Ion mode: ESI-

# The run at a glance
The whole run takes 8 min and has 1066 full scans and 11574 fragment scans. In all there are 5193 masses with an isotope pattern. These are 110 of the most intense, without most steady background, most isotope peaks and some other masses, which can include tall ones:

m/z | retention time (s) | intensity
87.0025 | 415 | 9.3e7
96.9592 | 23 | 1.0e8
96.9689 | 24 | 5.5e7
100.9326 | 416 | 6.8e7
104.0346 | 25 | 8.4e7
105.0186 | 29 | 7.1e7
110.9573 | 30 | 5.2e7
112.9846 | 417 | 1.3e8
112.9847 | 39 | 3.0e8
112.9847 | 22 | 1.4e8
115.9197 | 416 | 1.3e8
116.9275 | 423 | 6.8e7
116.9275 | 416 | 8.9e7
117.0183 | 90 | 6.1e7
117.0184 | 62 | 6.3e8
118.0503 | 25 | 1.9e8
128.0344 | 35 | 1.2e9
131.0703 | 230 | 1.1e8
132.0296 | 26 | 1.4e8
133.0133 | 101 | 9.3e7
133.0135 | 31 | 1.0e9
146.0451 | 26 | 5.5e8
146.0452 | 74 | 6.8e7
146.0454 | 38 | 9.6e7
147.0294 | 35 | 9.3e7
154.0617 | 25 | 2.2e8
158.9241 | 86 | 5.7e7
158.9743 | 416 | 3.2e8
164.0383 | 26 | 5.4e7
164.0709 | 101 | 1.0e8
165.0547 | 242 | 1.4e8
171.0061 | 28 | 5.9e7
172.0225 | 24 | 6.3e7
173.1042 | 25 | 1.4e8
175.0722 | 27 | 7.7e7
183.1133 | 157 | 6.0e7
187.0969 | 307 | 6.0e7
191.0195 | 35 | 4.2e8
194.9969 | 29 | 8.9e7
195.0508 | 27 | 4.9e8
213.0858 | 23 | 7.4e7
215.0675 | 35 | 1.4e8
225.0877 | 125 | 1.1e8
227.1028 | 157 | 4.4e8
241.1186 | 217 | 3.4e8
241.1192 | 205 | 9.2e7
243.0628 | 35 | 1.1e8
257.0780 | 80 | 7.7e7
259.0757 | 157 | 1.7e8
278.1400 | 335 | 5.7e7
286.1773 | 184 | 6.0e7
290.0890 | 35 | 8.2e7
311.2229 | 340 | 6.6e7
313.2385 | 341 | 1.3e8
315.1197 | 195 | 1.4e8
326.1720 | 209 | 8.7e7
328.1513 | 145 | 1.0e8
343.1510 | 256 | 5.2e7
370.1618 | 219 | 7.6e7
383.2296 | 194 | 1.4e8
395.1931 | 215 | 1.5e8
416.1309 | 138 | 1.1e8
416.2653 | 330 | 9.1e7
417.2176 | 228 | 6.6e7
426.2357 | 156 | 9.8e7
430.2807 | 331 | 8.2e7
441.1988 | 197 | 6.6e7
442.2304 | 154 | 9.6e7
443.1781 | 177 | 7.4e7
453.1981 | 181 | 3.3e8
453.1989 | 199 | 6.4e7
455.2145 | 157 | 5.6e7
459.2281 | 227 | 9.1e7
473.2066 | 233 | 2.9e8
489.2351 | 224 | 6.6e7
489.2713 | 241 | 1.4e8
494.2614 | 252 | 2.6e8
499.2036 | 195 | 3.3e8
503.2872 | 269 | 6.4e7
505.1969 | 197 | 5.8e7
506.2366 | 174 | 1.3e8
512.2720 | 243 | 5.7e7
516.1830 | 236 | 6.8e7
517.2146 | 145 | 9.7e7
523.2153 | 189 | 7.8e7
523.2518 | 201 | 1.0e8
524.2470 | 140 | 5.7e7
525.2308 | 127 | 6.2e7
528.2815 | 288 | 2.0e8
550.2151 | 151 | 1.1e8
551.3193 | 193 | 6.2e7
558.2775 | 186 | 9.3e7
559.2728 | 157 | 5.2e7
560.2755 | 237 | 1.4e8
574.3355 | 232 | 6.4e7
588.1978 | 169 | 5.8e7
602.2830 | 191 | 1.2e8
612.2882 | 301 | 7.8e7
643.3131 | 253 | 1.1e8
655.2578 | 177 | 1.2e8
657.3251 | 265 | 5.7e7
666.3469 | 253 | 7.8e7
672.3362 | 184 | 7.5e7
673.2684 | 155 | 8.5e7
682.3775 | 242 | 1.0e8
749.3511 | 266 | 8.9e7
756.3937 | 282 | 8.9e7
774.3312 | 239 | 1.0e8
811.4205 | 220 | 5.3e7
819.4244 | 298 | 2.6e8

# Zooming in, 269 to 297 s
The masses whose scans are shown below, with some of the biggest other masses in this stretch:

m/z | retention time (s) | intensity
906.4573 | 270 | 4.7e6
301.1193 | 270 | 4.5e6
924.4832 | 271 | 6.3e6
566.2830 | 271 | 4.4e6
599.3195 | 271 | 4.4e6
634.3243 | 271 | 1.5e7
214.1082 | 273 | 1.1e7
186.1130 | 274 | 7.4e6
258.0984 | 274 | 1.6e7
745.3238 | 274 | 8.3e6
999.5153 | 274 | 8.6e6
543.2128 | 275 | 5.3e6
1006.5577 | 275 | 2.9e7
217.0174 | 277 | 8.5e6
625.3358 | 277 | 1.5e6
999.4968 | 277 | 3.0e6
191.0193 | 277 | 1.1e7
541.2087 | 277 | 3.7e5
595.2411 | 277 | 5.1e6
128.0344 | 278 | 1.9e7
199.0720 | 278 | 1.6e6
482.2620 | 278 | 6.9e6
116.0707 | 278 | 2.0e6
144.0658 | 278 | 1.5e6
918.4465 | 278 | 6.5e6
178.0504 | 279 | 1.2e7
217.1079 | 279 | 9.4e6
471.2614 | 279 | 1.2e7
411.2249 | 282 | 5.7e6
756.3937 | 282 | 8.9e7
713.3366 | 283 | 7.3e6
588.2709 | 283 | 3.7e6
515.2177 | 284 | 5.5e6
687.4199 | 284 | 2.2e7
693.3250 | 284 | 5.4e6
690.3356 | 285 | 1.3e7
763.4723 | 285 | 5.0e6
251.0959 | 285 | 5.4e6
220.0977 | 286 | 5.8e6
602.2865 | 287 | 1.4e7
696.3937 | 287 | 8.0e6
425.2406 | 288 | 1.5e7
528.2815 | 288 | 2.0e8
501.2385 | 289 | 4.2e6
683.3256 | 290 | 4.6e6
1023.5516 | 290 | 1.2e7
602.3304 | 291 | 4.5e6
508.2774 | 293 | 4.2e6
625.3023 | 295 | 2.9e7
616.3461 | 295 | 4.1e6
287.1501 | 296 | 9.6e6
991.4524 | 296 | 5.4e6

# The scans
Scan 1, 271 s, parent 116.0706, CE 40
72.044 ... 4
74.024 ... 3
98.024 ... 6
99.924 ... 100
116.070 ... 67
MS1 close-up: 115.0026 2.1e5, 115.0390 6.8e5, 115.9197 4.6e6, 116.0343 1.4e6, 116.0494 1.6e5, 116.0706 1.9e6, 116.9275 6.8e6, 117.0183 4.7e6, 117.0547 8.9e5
Ion C5H10NO2-, likely [M-H]- of C5H11NO2; structure open. The spectrum may be mixed.

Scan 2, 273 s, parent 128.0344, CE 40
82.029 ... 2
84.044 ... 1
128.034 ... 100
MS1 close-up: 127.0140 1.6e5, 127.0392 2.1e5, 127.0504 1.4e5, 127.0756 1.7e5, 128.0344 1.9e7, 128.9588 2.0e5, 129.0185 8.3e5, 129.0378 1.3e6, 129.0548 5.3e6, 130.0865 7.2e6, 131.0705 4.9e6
The ion is C5H6NO3-. Possibly formed in the source.
Annotated peaks:
- 128.034 C5H6NO3- precursor
- 84.044 C4H6NO-
- 82.029 C4H4NO-

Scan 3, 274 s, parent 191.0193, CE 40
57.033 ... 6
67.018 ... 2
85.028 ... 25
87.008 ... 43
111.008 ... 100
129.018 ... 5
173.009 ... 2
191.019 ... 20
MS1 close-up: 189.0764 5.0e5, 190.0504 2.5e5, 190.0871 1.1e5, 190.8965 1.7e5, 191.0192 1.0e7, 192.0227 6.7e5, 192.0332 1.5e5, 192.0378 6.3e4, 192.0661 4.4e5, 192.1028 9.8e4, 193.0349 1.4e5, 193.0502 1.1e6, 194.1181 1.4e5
Putatively Citric acid (C6H8O7, [M-H]-): O=C(O)CC(O)(CC(=O)O)C(=O)O.
Annotated peaks:
- 191.019 C6H7O7- precursor
- 173.009 C6H5O6-
- 129.018 C5H5O4-
- 111.008 C5H3O3-
- 87.008 C3H3O3-
- 85.028 C4H5O2-
- 57.033 C3H5O-

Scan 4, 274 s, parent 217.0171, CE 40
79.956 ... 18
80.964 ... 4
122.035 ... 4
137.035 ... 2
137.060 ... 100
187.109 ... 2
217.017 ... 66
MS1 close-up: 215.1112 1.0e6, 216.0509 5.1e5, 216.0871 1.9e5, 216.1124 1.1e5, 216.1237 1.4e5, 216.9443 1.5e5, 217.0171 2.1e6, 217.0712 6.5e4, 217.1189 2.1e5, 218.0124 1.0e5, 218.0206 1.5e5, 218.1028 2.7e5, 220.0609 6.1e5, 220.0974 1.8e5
Ion C8H9O5S-, likely [M-H]- of C8H10O5S; structure open.
Chance of each structure for C8H10O5S [M-H]-:
- 0.26 2-methoxy-4-methylphenol sulfate, COc1cc(C)ccc1OS(=O)(=O)O
- 0.74 not listed
Annotated peaks:
- 217.017 C8H9O5S- precursor
- 137.060 C8H9O2-

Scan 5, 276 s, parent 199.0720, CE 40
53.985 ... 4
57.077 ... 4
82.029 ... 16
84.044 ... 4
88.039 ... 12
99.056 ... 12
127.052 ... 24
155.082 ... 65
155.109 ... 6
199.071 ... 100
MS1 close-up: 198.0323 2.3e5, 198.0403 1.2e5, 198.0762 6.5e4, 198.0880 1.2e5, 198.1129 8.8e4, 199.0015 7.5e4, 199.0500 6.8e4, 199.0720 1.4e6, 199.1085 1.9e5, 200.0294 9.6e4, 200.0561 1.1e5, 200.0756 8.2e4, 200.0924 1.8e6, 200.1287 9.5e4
The ion is C8H11N2O4-. Possibly formed in the source.
Annotated peaks:
- 199.071 C8H11N2O4- precursor
- 155.082 C7H11N2O2-
- 99.056 C4H7N2O-
- 88.039 C3H6NO2-
- 84.044 C4H6NO-
- 82.029 C4H4NO-

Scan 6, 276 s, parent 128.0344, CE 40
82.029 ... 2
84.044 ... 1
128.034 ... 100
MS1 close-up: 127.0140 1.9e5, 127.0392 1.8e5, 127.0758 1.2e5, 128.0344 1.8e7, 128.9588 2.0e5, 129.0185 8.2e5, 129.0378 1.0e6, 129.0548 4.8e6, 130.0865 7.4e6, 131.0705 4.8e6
The ion is C5H6NO3-. Possibly formed in the source.
Annotated peaks:
- 128.034 C5H6NO3- precursor
- 84.044 C4H6NO-
- 82.029 C4H4NO-

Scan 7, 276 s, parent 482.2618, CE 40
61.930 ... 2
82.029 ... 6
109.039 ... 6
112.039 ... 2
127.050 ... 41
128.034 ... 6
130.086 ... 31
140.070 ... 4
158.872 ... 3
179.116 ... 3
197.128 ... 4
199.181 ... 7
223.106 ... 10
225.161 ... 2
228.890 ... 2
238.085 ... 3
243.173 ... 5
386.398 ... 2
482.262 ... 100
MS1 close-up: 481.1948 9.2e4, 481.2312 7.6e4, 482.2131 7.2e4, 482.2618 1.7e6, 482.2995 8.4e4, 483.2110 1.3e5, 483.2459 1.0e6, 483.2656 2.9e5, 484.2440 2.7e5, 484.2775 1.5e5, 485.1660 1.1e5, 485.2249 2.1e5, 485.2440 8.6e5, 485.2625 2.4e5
Ion C22H36N5O7-, likely [M-H]- of C22H37N5O7; structure open.
Annotated peaks:
- 482.262 C22H36N5O7- precursor
- 243.173 C17H23O-
- 238.085 C15H12NO2-
- 225.161 C12H21N2O2-
- 223.106 C11H15N2O3-
- 199.181 C11H23N2O-
- 197.128 C10H17N2O2-
- 179.116 C10H15N2O-
- 140.070 C7H10NO2-
- 130.086 C6H12NO2-
- 128.034 C5H6NO3-
- 127.050 C5H7N2O2-
- 112.039 C5H6NO2-
- 109.039 C5H5N2O-
- 82.029 C4H4NO-

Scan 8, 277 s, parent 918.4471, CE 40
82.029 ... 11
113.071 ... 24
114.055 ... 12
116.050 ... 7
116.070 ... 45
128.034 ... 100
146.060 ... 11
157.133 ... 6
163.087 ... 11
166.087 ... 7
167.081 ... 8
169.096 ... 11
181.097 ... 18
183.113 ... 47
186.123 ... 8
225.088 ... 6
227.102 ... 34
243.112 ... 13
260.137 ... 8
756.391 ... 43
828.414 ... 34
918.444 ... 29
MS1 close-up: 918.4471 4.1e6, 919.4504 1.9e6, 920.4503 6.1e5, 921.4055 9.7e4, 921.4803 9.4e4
Neutral losses: C6H10O5 to 756.391. Fragments with one fitting formula: 128.034 C5H6NO3-, 116.070 C5H10NO2-, 116.050 C8H6N-, 114.055 C5H8NO2-. No formula scored well. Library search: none.

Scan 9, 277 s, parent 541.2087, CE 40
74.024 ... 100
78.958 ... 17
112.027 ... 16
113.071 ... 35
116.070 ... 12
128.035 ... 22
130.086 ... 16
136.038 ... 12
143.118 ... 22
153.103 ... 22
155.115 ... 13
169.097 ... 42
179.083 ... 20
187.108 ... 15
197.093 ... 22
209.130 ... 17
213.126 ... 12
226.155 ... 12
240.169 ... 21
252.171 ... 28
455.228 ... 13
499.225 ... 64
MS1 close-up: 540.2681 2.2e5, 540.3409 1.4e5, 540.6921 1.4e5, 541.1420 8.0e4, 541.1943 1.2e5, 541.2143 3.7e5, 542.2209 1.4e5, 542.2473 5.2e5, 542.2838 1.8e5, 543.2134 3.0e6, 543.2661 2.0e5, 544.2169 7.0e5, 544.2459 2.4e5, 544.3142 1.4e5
Fragments with one fitting formula: 153.103 C8H13N2O-, 128.035 C5H6NO3-, 116.070 C5H10NO2-, 113.071 C5H9N2O-, 74.024 C2H4NO2-. Possible markers: 74.024 (glycinate). No formula scored well. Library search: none.

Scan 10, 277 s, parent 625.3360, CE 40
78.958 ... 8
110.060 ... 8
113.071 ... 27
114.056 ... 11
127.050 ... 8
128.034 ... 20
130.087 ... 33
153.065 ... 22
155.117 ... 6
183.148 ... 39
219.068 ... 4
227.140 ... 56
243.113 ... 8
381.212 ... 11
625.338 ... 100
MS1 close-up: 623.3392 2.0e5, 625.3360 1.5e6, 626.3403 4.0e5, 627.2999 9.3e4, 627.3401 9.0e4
Fragments with one fitting formula: 128.034 C5H6NO3-, 114.056 C5H8NO2-, 113.071 C5H9N2O-. No formula scored well. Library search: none.

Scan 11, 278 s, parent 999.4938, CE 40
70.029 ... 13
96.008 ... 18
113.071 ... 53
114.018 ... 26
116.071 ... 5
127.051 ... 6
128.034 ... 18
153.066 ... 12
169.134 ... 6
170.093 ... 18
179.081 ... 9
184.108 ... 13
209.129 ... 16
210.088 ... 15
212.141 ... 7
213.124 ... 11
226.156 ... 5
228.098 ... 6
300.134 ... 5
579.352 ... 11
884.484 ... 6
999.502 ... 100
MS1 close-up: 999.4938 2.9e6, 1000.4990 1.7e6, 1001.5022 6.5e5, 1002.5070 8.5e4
Fragments with one fitting formula: 169.134 C9H17N2O-, 128.034 C5H6NO3-, 116.071 C5H10NO2-, 114.018 C4H4NO3-, 113.071 C5H9N2O-, 96.008 C4H2NO2-, 70.029 C3H4NO-. No formula scored well. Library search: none.

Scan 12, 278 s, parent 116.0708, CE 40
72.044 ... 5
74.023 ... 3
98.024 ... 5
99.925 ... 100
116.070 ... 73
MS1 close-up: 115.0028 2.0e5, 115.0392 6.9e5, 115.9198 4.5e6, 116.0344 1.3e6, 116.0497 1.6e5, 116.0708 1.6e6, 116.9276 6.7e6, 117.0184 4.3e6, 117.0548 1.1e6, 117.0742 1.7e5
Ion C5H10NO2-, likely [M-H]- of C5H11NO2; structure open. The spectrum may be mixed.

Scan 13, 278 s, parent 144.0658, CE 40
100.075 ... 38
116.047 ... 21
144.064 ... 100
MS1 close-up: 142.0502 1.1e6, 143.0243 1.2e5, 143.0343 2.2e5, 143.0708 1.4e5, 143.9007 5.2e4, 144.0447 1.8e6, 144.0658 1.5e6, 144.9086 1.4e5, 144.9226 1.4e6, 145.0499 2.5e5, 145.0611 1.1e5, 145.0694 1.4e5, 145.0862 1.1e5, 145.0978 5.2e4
Best ion formula, uncertain: C6H10NO3-. The spectrum may be mixed.
Annotated peaks:
- 144.064 C6H10NO3- precursor
- 100.075 C5H10NO-

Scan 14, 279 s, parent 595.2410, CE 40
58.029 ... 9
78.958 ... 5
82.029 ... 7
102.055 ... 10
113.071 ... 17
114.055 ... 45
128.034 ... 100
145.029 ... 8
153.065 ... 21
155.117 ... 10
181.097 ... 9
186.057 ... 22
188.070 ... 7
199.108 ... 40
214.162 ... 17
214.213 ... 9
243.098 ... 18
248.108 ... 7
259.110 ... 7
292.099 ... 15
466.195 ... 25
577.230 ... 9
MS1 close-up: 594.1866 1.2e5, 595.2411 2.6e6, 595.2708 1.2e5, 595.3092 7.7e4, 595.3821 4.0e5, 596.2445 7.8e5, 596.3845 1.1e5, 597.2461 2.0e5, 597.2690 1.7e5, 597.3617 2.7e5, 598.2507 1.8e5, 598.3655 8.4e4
Neutral losses: C5H7NO3 to 466.195. Fragments with one fitting formula: 128.034 C5H6NO3-, 114.055 C5H8NO2-, 113.071 C5H9N2O-, 102.055 C4H8NO2-, 58.029 C2H4NO-. No formula scored well. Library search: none.

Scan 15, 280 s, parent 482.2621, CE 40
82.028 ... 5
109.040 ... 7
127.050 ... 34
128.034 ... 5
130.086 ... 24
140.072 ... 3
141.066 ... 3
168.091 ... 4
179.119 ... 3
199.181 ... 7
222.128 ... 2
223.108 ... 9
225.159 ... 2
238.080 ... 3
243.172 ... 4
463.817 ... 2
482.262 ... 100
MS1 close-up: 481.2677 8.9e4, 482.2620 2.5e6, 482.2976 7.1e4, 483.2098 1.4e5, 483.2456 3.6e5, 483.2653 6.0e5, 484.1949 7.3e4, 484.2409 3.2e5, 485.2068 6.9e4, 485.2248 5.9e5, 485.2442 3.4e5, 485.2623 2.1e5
Ion C22H36N5O7-, likely [M-H]- of C22H37N5O7; structure open.
Annotated peaks:
- 482.262 C22H36N5O7- precursor
- 238.080 C10H12N3O4-
- 225.159 C12H21N2O2-
- 223.108 C11H15N2O3-
- 222.128 C16H16N-
- 199.181 C11H23N2O-
- 141.066 C6H9N2O2-
- 130.086 C6H12NO2-
- 128.034 C5H6NO3-
- 127.050 C5H7N2O2-
- 109.040 C5H5N2O-
- 82.028 C4H4NO-

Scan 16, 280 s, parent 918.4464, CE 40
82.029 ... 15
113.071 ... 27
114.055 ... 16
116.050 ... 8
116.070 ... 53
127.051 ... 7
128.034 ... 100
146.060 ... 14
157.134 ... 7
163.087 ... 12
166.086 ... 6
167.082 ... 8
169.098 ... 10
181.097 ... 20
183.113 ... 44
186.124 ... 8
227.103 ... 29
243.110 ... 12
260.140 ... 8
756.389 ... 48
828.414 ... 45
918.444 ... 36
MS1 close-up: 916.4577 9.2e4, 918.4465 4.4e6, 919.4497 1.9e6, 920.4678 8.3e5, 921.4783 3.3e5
Neutral losses: C6H10O5 to 756.389. Fragments with one fitting formula: 128.034 C5H6NO3-, 116.070 C5H10NO2-, 116.050 C8H6N-. No formula scored well. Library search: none.

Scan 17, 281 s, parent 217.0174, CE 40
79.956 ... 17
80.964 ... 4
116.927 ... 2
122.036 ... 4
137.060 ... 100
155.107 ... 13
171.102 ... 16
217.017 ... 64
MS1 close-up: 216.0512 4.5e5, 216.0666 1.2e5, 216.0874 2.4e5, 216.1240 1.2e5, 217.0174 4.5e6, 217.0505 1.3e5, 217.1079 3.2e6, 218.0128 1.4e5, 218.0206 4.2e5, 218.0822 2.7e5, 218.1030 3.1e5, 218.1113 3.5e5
Ion C8H9O5S-, likely [M-H]- of C8H10O5S; structure open.
Chance of each structure for C8H10O5S [M-H]-:
- 0.26 2-methoxy-4-methylphenol sulfate, COc1cc(C)ccc1OS(=O)(=O)O
- 0.74 not listed
Annotated peaks:
- 217.017 C8H9O5S- precursor
- 137.060 C8H9O2-

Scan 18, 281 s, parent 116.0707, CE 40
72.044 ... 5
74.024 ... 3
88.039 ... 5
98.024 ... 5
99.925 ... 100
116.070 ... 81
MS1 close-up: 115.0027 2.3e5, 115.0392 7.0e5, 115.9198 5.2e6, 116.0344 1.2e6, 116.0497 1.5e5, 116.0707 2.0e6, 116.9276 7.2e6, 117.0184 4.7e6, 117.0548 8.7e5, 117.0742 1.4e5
The ion is C5H10NO2-. Possibly formed in the source. The spectrum may be mixed.

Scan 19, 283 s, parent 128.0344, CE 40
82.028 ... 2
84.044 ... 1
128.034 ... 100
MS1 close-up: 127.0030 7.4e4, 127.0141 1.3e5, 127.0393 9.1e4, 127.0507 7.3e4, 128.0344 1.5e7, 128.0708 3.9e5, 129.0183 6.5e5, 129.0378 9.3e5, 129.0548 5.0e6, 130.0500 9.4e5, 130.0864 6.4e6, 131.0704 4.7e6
The ion is C5H6NO3-. Possibly formed in the source.
Annotated peaks:
- 128.034 C5H6NO3- precursor
- 84.044 C4H6NO-
- 82.028 C4H4NO-

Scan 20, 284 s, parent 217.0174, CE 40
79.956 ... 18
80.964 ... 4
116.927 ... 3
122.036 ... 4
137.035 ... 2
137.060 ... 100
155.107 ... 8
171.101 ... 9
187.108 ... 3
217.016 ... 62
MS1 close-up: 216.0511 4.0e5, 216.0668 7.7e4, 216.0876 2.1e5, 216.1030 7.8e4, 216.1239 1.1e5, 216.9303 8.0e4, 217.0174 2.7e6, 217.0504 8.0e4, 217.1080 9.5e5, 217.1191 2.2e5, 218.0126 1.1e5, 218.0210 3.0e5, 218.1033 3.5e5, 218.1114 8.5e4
Ion C8H9O5S-, likely [M-H]- of C8H10O5S; structure open.
Chance of each structure for C8H10O5S [M-H]-:
- 0.26 2-methoxy-4-methylphenol sulfate, COc1cc(C)ccc1OS(=O)(=O)O
- 0.74 not listed
Annotated peaks:
- 217.016 C8H9O5S- precursor
- 137.060 C8H9O2-
- 80.964 HO3S-

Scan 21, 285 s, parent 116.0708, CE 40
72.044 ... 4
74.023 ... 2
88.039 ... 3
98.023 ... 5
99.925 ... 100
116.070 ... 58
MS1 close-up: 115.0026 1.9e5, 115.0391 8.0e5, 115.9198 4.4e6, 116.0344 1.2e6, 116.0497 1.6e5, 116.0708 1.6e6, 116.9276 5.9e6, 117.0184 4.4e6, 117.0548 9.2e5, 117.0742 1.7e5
The ion is C5H10NO2-. Possibly formed in the source. The spectrum may be mixed.

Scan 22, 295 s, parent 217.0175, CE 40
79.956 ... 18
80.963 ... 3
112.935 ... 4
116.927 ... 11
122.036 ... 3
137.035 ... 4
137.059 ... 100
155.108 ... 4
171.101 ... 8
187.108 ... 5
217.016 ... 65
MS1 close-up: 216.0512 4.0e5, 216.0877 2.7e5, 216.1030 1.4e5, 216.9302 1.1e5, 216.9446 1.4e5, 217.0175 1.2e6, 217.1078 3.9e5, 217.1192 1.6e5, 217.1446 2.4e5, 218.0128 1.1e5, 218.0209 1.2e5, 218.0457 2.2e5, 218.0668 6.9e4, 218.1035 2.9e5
Ion C8H9O5S-, likely [M-H]- of C8H10O5S; structure open.
Chance of each structure for C8H10O5S [M-H]-:
- 0.26 2-methoxy-4-methylphenol sulfate, COc1cc(C)ccc1OS(=O)(=O)O
- 0.74 not listed
Annotated peaks:
- 217.016 C8H9O5S- precursor
- 137.059 C8H9O2-

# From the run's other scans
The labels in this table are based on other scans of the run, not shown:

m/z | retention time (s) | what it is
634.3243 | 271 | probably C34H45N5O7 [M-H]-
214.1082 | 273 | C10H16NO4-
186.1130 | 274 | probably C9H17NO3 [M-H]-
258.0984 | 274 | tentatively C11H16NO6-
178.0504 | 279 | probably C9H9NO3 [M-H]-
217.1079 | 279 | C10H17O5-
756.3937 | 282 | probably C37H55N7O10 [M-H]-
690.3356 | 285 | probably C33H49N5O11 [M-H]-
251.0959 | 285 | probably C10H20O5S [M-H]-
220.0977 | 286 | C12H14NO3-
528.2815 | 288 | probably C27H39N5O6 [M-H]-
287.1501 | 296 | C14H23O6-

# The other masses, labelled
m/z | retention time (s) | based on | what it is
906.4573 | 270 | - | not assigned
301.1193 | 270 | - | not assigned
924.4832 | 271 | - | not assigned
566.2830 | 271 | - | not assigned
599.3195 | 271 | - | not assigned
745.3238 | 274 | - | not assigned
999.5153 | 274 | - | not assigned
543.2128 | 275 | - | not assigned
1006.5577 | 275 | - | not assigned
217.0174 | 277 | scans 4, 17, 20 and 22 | probably C8H10O5S [M-H]-
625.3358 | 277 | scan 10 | not assigned
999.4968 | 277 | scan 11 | not assigned
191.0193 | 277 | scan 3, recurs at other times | putatively Citric acid, C6H8O7 [M-H]- (perhaps background, or a peak's tail)
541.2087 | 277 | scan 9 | not assigned
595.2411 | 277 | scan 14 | not assigned
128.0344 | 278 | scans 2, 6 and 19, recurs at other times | C5H6NO3- (perhaps background, or a peak's tail)
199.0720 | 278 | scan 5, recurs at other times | C8H11N2O4- (perhaps background, or a peak's tail)
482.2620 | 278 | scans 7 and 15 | probably C22H37N5O7 [M-H]-
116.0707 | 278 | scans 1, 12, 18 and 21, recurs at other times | probably C5H11NO2 [M-H]- (the spectrum may be mixed) (perhaps background, or a peak's tail)
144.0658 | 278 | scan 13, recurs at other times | tentatively C6H10NO3- (the spectrum may be mixed) (perhaps background, or a peak's tail)
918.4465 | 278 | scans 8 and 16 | not assigned
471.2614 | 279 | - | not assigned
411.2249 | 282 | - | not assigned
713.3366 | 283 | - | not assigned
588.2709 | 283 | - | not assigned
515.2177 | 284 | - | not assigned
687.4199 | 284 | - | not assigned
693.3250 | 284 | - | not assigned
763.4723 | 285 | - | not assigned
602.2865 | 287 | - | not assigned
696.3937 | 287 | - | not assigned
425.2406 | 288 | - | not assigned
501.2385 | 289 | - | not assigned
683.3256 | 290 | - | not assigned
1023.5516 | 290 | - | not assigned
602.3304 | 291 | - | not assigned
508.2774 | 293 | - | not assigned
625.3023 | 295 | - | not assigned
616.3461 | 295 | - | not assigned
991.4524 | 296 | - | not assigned